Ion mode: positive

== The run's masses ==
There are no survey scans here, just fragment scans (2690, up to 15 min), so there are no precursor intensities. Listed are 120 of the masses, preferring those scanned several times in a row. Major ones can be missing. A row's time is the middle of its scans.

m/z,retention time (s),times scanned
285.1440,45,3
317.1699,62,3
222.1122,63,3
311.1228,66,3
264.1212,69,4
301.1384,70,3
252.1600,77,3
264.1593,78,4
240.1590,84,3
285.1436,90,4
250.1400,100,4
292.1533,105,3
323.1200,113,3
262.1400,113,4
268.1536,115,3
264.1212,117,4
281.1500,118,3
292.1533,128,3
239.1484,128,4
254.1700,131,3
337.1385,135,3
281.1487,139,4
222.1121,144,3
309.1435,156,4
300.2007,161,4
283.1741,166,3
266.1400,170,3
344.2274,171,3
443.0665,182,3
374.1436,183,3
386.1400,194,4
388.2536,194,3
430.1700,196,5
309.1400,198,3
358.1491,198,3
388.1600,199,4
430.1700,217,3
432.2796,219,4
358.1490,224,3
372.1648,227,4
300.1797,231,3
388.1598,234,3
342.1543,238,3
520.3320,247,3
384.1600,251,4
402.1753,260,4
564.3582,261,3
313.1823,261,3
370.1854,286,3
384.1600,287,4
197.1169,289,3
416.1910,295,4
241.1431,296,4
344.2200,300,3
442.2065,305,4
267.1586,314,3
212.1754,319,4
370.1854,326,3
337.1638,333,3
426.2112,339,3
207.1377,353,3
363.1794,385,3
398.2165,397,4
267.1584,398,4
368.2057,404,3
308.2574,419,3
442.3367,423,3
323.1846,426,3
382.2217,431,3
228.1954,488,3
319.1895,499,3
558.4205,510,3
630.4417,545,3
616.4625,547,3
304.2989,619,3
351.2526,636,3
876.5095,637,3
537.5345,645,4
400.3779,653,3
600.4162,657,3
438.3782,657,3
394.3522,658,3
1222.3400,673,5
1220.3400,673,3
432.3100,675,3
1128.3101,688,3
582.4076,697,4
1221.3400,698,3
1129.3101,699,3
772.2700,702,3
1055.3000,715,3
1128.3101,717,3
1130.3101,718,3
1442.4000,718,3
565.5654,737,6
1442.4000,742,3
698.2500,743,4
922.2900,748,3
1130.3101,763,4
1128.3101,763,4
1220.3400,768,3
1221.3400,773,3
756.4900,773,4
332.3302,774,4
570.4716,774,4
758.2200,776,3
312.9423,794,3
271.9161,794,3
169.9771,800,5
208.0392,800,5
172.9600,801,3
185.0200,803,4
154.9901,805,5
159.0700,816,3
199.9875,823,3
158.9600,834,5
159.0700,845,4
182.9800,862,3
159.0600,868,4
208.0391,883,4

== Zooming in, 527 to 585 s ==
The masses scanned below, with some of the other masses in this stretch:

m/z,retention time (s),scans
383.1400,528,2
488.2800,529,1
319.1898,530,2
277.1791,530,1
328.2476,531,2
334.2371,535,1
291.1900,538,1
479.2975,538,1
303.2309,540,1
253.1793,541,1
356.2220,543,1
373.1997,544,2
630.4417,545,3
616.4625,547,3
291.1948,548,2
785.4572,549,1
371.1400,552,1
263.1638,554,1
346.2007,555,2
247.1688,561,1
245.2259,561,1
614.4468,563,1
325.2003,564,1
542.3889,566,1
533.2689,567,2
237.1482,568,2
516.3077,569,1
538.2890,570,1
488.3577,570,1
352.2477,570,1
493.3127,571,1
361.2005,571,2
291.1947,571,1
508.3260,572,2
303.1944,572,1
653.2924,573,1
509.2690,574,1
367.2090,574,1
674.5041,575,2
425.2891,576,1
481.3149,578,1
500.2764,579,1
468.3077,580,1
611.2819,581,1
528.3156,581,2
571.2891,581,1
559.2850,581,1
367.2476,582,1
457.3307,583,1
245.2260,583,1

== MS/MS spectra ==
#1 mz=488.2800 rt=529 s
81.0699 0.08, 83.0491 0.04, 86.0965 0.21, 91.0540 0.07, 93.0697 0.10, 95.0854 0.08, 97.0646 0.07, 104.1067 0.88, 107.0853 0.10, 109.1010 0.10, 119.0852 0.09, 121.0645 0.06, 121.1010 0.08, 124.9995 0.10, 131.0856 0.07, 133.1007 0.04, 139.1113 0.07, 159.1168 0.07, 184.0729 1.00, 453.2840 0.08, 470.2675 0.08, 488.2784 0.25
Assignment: Ranked ion formulas (unconfirmed): C31H38NO4+ 0.58; C26H43NNaO4S+ 0.12. Assuming C31H38NO4+: assigned product ions: 470.2675 C31H36NO3+, 159.1168 C12H15+, 139.1113 C9H15O+, 131.0856 C10H11+, 121.0645 C8H9O+, 119.0852 C9H11+, 109.1010 C8H13+, 107.0853 C8H11+, 104.1067 C5H14NO+, 97.0646 C6H9O+, 95.0854 C7H11+, 93.0697 C7H9+, 91.0540 C7H7+, 86.0965 C5H12N+, 83.0491 C5H7O+, 81.0699 C6H9+.

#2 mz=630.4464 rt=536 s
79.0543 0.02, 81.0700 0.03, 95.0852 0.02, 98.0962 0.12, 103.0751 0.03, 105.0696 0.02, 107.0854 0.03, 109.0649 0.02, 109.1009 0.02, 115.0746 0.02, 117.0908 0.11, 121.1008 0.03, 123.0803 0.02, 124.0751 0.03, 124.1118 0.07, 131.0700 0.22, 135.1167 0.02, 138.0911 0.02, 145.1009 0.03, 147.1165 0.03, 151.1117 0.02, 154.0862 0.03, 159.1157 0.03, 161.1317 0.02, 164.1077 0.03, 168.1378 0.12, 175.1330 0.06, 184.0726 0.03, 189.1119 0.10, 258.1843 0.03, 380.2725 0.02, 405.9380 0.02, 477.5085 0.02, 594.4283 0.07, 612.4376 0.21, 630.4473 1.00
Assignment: Tentative composition C36H60N3O6+. Confidence 0.53.
Structure candidates, most likely first:
  CCC1C=CCCC2(CC3CCC4C(C(=O)OCCCCCCCCCCCCCC(=O)O)C5(CCCC(C)O5)NC(=[N+]34)N2)O1 as [M+H]+: 7%
  CC1NC(CC(CC=O)C2CCCC(CO)CCC(O)(CC(=O)O)CNC3(C)CCNC(Cc4cccc(c4)C2)C3)CCC1O as [M+H]+ (in silico): 5%
  not listed: 88%
Peak formulas, by exact mass:
  630.4473 C36H60N3O6+ precursor
  612.4376 C36H58N3O5+ loss of H2O
  258.1843 C17H24NO+
  189.1119 C9H17O4+
  175.1330 C9H19O3+
  168.1378 C10H18NO+
  161.1317 C12H17+
  159.1157 C12H15+
  154.0862 C8H12NO2+
  151.1117 C10H15O+
  147.1165 C11H15+
  138.0911 C8H12NO+
  135.1167 C10H15+
  131.0700 C6H11O3+
  124.1118 C8H14N+
  124.0751 C7H10NO+
  123.0803 C8H11O+
  117.0908 C6H13O2+
  115.0746 C6H11O2+
  109.1009 C8H13+
  109.0649 C7H9O+
  107.0854 C8H11+
  105.0696 C8H9+
  103.0751 C5H11O2+
  98.0962 C6H12N+
  95.0852 C7H11+
  81.0700 C6H9+
  79.0543 C6H7+

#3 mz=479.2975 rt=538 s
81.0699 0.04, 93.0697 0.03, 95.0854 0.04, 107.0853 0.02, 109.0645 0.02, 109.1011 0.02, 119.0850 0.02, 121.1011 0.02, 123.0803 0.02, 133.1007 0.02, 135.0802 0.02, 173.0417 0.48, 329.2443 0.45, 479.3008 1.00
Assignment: Low-mass fragments fit 107.0853 C8H11+, 95.0854 C7H11+, 93.0697 C7H9+, 81.0699 C6H9+. Ranked ion formulas (unconfirmed): C25H44NaO7+ 0.24.

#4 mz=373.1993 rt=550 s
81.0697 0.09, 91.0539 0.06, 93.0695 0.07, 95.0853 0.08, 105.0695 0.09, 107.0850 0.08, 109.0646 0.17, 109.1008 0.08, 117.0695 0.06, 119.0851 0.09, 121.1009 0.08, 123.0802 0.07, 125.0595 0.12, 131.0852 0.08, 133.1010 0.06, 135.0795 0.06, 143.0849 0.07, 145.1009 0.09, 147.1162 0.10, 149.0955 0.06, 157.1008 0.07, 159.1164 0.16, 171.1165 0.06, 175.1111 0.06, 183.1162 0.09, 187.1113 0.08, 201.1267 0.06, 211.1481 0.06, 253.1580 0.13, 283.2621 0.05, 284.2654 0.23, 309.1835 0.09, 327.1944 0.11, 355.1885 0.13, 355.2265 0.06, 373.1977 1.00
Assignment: Precursor loses H2O to 355.1885, CH2O2 to 327.1944, CH2O2 + H2O to 309.1835. Low-mass fragments fit 171.1165 C13H15+, 159.1164 C12H15+, 157.1008 C12H13+, 149.0955 C10H13O+, 147.1162 C11H15+, 143.0849 C11H11+, 131.0852 C10H11+, 125.0595 C7H9O2+, 123.0802 C8H11O+, 119.0851 C9H11+, 117.0695 C9H9+, 109.1008 C8H13+, 109.0646 C7H9O+, 107.0850 C8H11+, 105.0695 C8H9+, 95.0853 C7H11+, 93.0695 C7H9+, 91.0539 C7H7+, 81.0697 C6H9+.

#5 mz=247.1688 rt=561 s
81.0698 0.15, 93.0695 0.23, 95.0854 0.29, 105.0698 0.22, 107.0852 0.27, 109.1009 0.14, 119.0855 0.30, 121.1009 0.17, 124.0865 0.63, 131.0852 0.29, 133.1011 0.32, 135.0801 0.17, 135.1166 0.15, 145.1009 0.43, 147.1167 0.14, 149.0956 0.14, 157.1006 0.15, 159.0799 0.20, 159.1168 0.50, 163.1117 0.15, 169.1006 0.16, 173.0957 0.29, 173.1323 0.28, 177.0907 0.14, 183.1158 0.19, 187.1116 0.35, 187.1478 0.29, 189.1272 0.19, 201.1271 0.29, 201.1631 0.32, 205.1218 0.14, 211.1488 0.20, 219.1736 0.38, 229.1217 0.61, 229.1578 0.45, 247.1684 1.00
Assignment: Ion formula C16H23O2+; adduct and structure open. Confidence 1.00.
Peak formulas, by exact mass:
  247.1684 C16H23O2+ precursor
  229.1578 C16H21O+ loss of H2O
  219.1736 C15H23O+ loss of CO
  205.1218 C13H17O2+ loss of C3H6
  201.1631 C15H21+ loss of CH2O2
  201.1271 C14H17O+ loss of C2H6O
  189.1272 C13H17O+ loss of C3H6O
  187.1478 C14H19+ loss of C2H4O2
  187.1116 C13H15O+ loss of C3H8O
  183.1158 C14H15+
  177.0907 C11H13O2+ loss of C5H10
  173.1323 C13H17+ loss of C3H6O2
  173.0957 C12H13O+ loss of C4H10O
  169.1006 C13H13+
  163.1117 C11H15O+ loss of C5H8O
  159.1168 C12H15+ loss of C4H8O2
  159.0799 C11H11O+ loss of C5H12O
  157.1006 C12H13+ loss of C4H10O2
  149.0956 C10H13O+ loss of C6H10O
  147.1167 C11H15+
  135.1166 C10H15+
  135.0801 C9H11O+
  131.0852 C10H11+
  119.0855 C9H11+
  109.1009 C8H13+
  107.0852 C8H11+
  105.0698 C8H9+
  95.0854 C7H11+
  93.0695 C7H9+
  81.0698 C6H9+

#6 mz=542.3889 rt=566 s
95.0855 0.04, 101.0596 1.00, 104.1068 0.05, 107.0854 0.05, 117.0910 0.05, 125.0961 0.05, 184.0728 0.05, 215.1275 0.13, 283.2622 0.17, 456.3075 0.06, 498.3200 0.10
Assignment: Ranked ion formulas (unconfirmed): C26H56NO10+ 0.51. Assuming C26H56NO10+: assigned ions: 283.2622 C18H35O2+, 215.1275 C11H19O4+, 125.0961 C8H13O+, 117.0910 C6H13O2+, 107.0854 C8H11+, 101.0596 C5H9O2+, 95.0855 C7H11+.

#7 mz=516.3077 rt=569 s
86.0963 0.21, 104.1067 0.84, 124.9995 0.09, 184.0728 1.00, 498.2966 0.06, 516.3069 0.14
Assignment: Fragments are those of a lysophosphatidylcholine. Mass fits LPC 18:4, C26H46NO7P, as [M+H]+.
Peak formulas, by exact mass:
  516.3069 C26H47NO7P+ precursor
  498.2966 C26H45NO6P+ loss of H2O
  184.0728 C5H15NO4P+
  124.9995 C2H6O4P+
  104.1067 C5H14NO+
  86.0963 C5H12N+

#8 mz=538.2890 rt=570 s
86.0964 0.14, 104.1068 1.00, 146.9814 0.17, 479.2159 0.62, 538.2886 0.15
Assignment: Elutes with scan 7, and together they fit one molecule, C26H46NO7P, as [M+H]+ there and [M+Na]+ here. A weak lead: LPC 18:4, C26H46NO7P, [M+Na]+. Confidence 0.59.
Peak formulas, by exact mass:
  538.2886 C26H46NNaO7P+ precursor
  479.2159 C23H37NaO7P+ loss of C3H9N
  146.9814 C2H5NaO4P+
  104.1068 C5H14NO+
  86.0964 C5H12N+

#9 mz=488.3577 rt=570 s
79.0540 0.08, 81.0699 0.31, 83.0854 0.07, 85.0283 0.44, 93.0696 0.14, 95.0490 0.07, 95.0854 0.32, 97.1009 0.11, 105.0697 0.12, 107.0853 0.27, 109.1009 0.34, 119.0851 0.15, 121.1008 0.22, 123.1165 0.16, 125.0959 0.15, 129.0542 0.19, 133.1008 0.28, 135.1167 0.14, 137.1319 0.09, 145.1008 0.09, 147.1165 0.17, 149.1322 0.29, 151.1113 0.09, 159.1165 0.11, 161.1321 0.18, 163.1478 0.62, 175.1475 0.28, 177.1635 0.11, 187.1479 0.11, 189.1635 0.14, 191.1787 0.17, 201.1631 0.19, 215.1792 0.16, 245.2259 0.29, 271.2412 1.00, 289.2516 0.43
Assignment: Likely formula C26H46O7 ([M+NH4]+, ion C26H50NO7+). Confidence 0.96.
Peak formulas, by exact mass:
  245.2259 C18H29+
  215.1792 C16H23+
  201.1631 C15H21+
  191.1787 C14H23+
  189.1635 C14H21+
  187.1479 C14H19+
  177.1635 C13H21+
  175.1475 C13H19+
  163.1478 C12H19+
  161.1321 C12H17+
  159.1165 C12H15+
  151.1113 C10H15O+
  149.1322 C11H17+
  147.1165 C11H15+
  137.1319 C10H17+
  135.1167 C10H15+
  129.0542 C6H9O3+
  125.0959 C8H13O+
  123.1165 C9H15+
  119.0851 C9H11+
  109.1009 C8H13+
  107.0853 C8H11+
  105.0697 C8H9+
  97.1009 C7H13+
  95.0854 C7H11+
  95.0490 C6H7O+
  93.0696 C7H9+
  85.0283 C4H5O2+
  83.0854 C6H11+
  81.0699 C6H9+
  79.0540 C6H7+

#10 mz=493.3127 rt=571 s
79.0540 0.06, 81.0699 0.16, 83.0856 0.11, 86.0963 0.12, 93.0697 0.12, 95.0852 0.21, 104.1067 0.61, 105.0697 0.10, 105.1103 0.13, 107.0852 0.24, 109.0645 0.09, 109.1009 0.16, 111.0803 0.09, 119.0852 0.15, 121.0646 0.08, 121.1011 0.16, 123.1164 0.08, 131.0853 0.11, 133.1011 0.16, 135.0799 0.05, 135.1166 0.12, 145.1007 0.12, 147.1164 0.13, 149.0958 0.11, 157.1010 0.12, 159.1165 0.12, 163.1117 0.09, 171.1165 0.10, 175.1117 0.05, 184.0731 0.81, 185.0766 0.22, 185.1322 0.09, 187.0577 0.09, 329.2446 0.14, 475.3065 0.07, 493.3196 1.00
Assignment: Appears at about the same time as scan 9, and together they fit one molecule, C26H46O7, as [M+NH4]+ there and [M+Na]+ here. Going by this scan only: Low-mass fragments fit 171.1165 C13H15+, 163.1117 C11H15O+, 159.1165 C12H15+, 157.1010 C12H13+, 149.0958 C10H13O+, 147.1164 C11H15+, 135.1166 C10H15+, 135.0799 C9H11O+, 131.0853 C10H11+, 123.1164 C9H15+, 121.0646 C8H9O+, 119.0852 C9H11+, 111.0803 C7H11O+, 109.1009 C8H13+, 109.0645 C7H9O+, 107.0852 C8H11+, 105.0697 C8H9+, 104.1067 C5H14NO+, 95.0852 C7H11+, 93.0697 C7H9+, 86.0963 C5H12N+, 83.0856 C6H11+, 81.0699 C6H9+, 79.0540 C6H7+.

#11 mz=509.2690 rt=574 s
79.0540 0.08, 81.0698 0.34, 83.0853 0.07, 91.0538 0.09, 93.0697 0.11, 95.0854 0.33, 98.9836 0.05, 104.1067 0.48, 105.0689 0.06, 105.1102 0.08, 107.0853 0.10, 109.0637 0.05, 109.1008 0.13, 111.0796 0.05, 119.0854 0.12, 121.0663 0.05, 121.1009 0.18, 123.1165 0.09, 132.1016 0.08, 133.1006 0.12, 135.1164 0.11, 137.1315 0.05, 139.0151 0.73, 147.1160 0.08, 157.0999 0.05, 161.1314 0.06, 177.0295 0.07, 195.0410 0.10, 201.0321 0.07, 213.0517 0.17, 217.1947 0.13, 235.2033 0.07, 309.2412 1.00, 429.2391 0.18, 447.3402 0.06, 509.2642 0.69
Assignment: Low-mass fragments fit 147.1160 C11H15+, 135.1164 C10H15+, 132.1016 C6H14NO2+, 123.1165 C9H15+, 119.0854 C9H11+, 109.1008 C8H13+, 107.0853 C8H11+, 104.1067 C5H14NO+, 95.0854 C7H11+, 93.0697 C7H9+, 91.0538 C7H7+, 83.0853 C6H11+, 81.0698 C6H9+, 79.0540 C6H7+.

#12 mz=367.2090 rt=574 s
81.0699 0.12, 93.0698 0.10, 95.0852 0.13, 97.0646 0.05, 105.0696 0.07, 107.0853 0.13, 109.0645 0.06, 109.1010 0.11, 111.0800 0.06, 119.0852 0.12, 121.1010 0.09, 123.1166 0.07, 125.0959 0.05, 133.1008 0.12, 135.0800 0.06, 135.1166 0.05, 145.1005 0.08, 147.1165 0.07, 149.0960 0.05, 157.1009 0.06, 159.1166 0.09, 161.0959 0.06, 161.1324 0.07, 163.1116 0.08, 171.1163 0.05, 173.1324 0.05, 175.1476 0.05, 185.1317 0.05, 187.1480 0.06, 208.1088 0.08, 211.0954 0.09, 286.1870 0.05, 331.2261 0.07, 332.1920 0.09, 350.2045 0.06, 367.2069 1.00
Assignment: Likely formula C18H32O6 ([M+Na]+, ion C18H32NaO6+). This ion alone may not settle the call. Confidence 0.82.
Peak formulas, by exact mass:
  367.2069 C18H32NaO6+ precursor
  211.0954 C11H15O4+
  187.1480 C14H19+
  185.1317 C14H17+
  175.1476 C13H19+
  173.1324 C13H17+
  171.1163 C13H15+
  163.1116 C11H15O+
  161.1324 C12H17+
  161.0959 C11H13O+
  159.1166 C12H15+
  157.1009 C12H13+
  149.0960 C10H13O+
  147.1165 C11H15+
  135.1166 C10H15+
  135.0800 C9H11O+
  125.0959 C8H13O+
  123.1166 C9H15+
  119.0852 C9H11+
  111.0800 C7H11O+
  109.1010 C8H13+
  109.0645 C7H9O+
  107.0853 C8H11+
  105.0696 C8H9+
  97.0646 C6H9O+
  95.0852 C7H11+
  93.0698 C7H9+
  81.0699 C6H9+

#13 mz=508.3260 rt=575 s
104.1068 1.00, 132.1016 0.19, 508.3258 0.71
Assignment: [M+H]+ of C28H45NO7; probably CCC=CCC=CCC=CCC=CCC=CCC(=O)OCC(O)COC(OCC[N+](C)(C)C)C(=O)[O-] or a near isomer. Confidence 0.71.
Peak formulas, by exact mass:
  508.3258 C28H46NO7+ precursor
  132.1016 C6H14NO2+
  104.1068 C5H14NO+

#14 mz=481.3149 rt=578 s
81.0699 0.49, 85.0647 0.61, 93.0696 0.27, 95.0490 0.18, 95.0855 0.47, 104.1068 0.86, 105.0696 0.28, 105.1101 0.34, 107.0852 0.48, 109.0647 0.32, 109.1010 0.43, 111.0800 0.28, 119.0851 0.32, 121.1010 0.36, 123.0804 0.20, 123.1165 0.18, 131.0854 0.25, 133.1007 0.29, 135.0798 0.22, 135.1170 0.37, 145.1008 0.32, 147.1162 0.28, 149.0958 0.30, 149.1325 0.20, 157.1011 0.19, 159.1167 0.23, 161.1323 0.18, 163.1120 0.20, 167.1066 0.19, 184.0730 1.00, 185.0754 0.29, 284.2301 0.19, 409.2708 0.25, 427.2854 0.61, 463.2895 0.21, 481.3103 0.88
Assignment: Low-mass fragments fit 167.1066 C10H15O2+, 161.1323 C12H17+, 159.1167 C12H15+, 157.1011 C12H13+, 149.1325 C11H17+, 149.0958 C10H13O+, 147.1162 C11H15+, 135.1170 C10H15+, 135.0798 C9H11O+, 131.0854 C10H11+, 123.1165 C9H15+, 123.0804 C8H11O+, 119.0851 C9H11+, 111.0800 C7H11O+, 109.1010 C8H13+, 109.0647 C7H9O+, 107.0852 C8H11+, 105.0696 C8H9+, 104.1068 C5H14NO+, 95.0855 C7H11+, 95.0490 C6H7O+, 93.0696 C7H9+, 85.0647 C5H9O+, 81.0699 C6H9+.

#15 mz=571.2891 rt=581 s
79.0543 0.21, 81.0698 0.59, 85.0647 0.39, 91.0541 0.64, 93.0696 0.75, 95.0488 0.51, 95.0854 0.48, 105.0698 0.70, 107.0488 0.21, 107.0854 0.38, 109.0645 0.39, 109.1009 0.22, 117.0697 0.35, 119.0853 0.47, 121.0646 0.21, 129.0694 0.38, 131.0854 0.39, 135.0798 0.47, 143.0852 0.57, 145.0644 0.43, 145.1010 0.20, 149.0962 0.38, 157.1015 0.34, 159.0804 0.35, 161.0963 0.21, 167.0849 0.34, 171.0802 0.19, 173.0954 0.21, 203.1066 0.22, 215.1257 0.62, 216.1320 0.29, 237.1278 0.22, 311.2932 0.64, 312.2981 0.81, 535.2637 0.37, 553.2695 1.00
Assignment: Ion formula C32H43O9+; adduct and structure open. This scan alone may not settle the call. Confidence 0.94.
Peak formulas, by exact mass:
  237.1278 C17H17O+
  203.1066 C13H15O2+
  173.0954 C12H13O+
  171.0802 C12H11O+
  167.0849 C13H11+
  161.0963 C11H13O+
  159.0804 C11H11O+
  157.1015 C12H13+
  149.0962 C10H13O+
  145.0644 C10H9O+
  143.0852 C11H11+
  135.0798 C9H11O+
  131.0854 C10H11+
  129.0694 C10H9+
  121.0646 C8H9O+
  119.0853 C9H11+
  117.0697 C9H9+
  109.1009 C8H13+
  109.0645 C7H9O+
  107.0854 C8H11+
  107.0488 C7H7O+
  105.0698 C8H9+
  95.0854 C7H11+
  95.0488 C6H7O+
  93.0696 C7H9+
  91.0541 C7H7+
  85.0647 C5H9O+
  81.0698 C6H9+
  79.0543 C6H7+

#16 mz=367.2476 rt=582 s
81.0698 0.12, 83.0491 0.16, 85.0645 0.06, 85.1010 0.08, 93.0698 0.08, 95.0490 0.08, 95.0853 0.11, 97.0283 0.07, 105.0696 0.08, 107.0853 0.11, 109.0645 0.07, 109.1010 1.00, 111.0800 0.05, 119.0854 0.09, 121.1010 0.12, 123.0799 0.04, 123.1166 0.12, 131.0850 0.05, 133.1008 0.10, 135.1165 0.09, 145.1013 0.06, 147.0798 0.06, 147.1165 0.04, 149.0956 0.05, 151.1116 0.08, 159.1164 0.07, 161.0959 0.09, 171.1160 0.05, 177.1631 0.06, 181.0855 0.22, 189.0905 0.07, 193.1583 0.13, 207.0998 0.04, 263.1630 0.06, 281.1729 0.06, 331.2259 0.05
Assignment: Ion formula C21H35O5+; adduct and structure open. Confidence 1.00.
Peak formulas, by exact mass:
  331.2259 C21H31O3+ loss of 2 H2O
  263.1630 C16H23O3+
  193.1583 C13H21O+
  189.0905 C12H13O2+
  181.0855 C10H13O3+
  177.1631 C13H21+
  171.1160 C13H15+
  161.0959 C11H13O+
  159.1164 C12H15+
  151.1116 C10H15O+
  149.0956 C10H13O+
  147.1165 C11H15+
  147.0798 C10H11O+
  135.1165 C10H15+
  131.0850 C10H11+
  123.1166 C9H15+
  123.0799 C8H11O+
  119.0854 C9H11+
  111.0800 C7H11O+
  109.1010 C8H13+
  109.0645 C7H9O+
  107.0853 C8H11+
  105.0696 C8H9+
  97.0283 C5H5O2+
  95.0853 C7H11+
  95.0490 C6H7O+
  93.0698 C7H9+
  85.1010 C6H13+
  85.0645 C5H9O+
  83.0491 C5H7O+
  81.0698 C6H9+

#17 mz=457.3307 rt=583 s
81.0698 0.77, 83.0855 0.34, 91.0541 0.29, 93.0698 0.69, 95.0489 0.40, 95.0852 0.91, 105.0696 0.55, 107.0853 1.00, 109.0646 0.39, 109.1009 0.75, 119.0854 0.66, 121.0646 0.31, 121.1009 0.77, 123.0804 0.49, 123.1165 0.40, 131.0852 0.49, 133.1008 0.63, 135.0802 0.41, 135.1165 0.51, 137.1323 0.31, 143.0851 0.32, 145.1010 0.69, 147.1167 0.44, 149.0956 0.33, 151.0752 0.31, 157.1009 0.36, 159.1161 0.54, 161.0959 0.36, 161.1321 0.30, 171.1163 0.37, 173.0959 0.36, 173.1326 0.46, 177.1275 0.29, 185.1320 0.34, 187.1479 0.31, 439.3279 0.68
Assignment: Ion formula C29H45O4+; adduct and structure open. Confidence 1.00.
Peak formulas, by exact mass:
  187.1479 C14H19+
  185.1320 C14H17+
  177.1275 C12H17O+
  173.1326 C13H17+
  173.0959 C12H13O+
  171.1163 C13H15+
  161.1321 C12H17+
  161.0959 C11H13O+
  159.1161 C12H15+
  157.1009 C12H13+
  151.0752 C9H11O2+
  149.0956 C10H13O+
  147.1167 C11H15+
  143.0851 C11H11+
  137.1323 C10H17+
  135.1165 C10H15+
  135.0802 C9H11O+
  131.0852 C10H11+
  123.1165 C9H15+
  123.0804 C8H11O+
  121.0646 C8H9O+
  119.0854 C9H11+
  109.1009 C8H13+
  109.0646 C7H9O+
  107.0853 C8H11+
  105.0696 C8H9+
  95.0852 C7H11+
  95.0489 C6H7O+
  93.0698 C7H9+
  91.0541 C7H7+
  83.0855 C6H11+
  81.0698 C6H9+

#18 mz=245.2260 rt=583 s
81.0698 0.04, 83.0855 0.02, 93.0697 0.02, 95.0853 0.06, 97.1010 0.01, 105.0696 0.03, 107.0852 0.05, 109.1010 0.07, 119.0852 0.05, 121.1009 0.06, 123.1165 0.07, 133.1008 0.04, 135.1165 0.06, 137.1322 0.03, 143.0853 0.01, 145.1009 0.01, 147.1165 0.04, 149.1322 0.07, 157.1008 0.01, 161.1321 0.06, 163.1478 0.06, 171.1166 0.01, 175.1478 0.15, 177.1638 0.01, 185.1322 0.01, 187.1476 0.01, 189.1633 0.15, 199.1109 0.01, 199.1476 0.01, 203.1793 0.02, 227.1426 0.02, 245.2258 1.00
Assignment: Ion formula C18H29+; adduct and structure open. Confidence 1.00.
Peak formulas, by exact mass:
  245.2258 C18H29+ precursor
  203.1793 C15H23+ loss of C3H6
  189.1633 C14H21+ loss of C4H8
  187.1476 C14H19+ loss of C4H10
  177.1638 C13H21+ loss of C5H8
  175.1478 C13H19+ loss of C5H10
  163.1478 C12H19+ loss of C6H10
  161.1321 C12H17+ loss of C6H12
  149.1322 C11H17+ loss of C7H12
  147.1165 C11H15+ loss of C7H14
  137.1322 C10H17+
  135.1165 C10H15+
  123.1165 C9H15+
  119.0852 C9H11+
  109.1010 C8H13+
  107.0852 C8H11+
  105.0696 C8H9+
  97.1010 C7H13+
  95.0853 C7H11+
  93.0697 C7H9+
  83.0855 C6H11+
  81.0698 C6H9+

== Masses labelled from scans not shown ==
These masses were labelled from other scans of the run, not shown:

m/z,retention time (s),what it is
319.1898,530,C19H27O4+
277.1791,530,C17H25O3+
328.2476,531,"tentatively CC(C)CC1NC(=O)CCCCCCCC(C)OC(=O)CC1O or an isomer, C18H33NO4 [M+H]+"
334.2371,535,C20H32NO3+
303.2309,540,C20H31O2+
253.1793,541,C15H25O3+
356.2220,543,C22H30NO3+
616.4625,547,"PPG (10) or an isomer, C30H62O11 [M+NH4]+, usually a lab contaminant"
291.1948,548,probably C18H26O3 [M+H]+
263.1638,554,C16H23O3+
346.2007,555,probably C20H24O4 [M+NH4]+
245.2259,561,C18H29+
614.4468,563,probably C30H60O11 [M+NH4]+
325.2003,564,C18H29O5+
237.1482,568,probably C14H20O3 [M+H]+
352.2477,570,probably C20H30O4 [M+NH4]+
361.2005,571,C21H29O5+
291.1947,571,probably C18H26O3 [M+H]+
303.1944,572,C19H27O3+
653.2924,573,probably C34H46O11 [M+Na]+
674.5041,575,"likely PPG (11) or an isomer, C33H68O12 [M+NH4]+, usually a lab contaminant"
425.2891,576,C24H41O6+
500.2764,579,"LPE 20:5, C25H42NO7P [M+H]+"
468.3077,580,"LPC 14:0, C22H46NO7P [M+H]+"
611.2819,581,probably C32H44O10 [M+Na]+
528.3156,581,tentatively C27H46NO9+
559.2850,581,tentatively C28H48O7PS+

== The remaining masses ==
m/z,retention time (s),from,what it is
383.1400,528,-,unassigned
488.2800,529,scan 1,unassigned
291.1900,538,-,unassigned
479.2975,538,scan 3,unassigned
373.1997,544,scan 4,unassigned
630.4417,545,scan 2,tentatively C36H60N3O6+
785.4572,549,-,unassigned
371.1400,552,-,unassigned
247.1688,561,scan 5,C16H23O2+
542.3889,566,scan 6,unassigned
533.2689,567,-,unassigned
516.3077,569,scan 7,"LPC 18:4, C26H46NO7P [M+H]+"
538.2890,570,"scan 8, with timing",probably [M+Na]+ of the molecule that gives 516.3077 (LPC 18:4)
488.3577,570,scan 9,probably C26H46O7 [M+NH4]+
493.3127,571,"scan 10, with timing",probably [M+Na]+ of the molecule that gives 488.3577 (C26H46O7)
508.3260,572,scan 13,"likely CCC=CCC=CCC=CCC=CCC=CCC(=O)OCC(O)COC(OCC[N+](C)(C)C)C(=O)[O-] or an isomer, C28H45NO7 [M+H]+"
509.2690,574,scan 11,unassigned
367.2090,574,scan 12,probably C18H32O6 [M+Na]+
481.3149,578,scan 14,unassigned
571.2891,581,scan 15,probably C32H43O9+
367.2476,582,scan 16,C21H35O5+
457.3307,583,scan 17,C29H45O4+
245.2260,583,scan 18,C18H29+

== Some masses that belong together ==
- At 569 s, 2 masses probably come from one molecule, LPC 18:4 (C26H46NO7P): 516.3077 [M+H]+ and 538.2890 [M+Na]+.
- At 570 s, 2 masses probably come from one molecule, C26H46O7: 488.3577 [M+NH4]+ and 493.3127 [M+Na]+.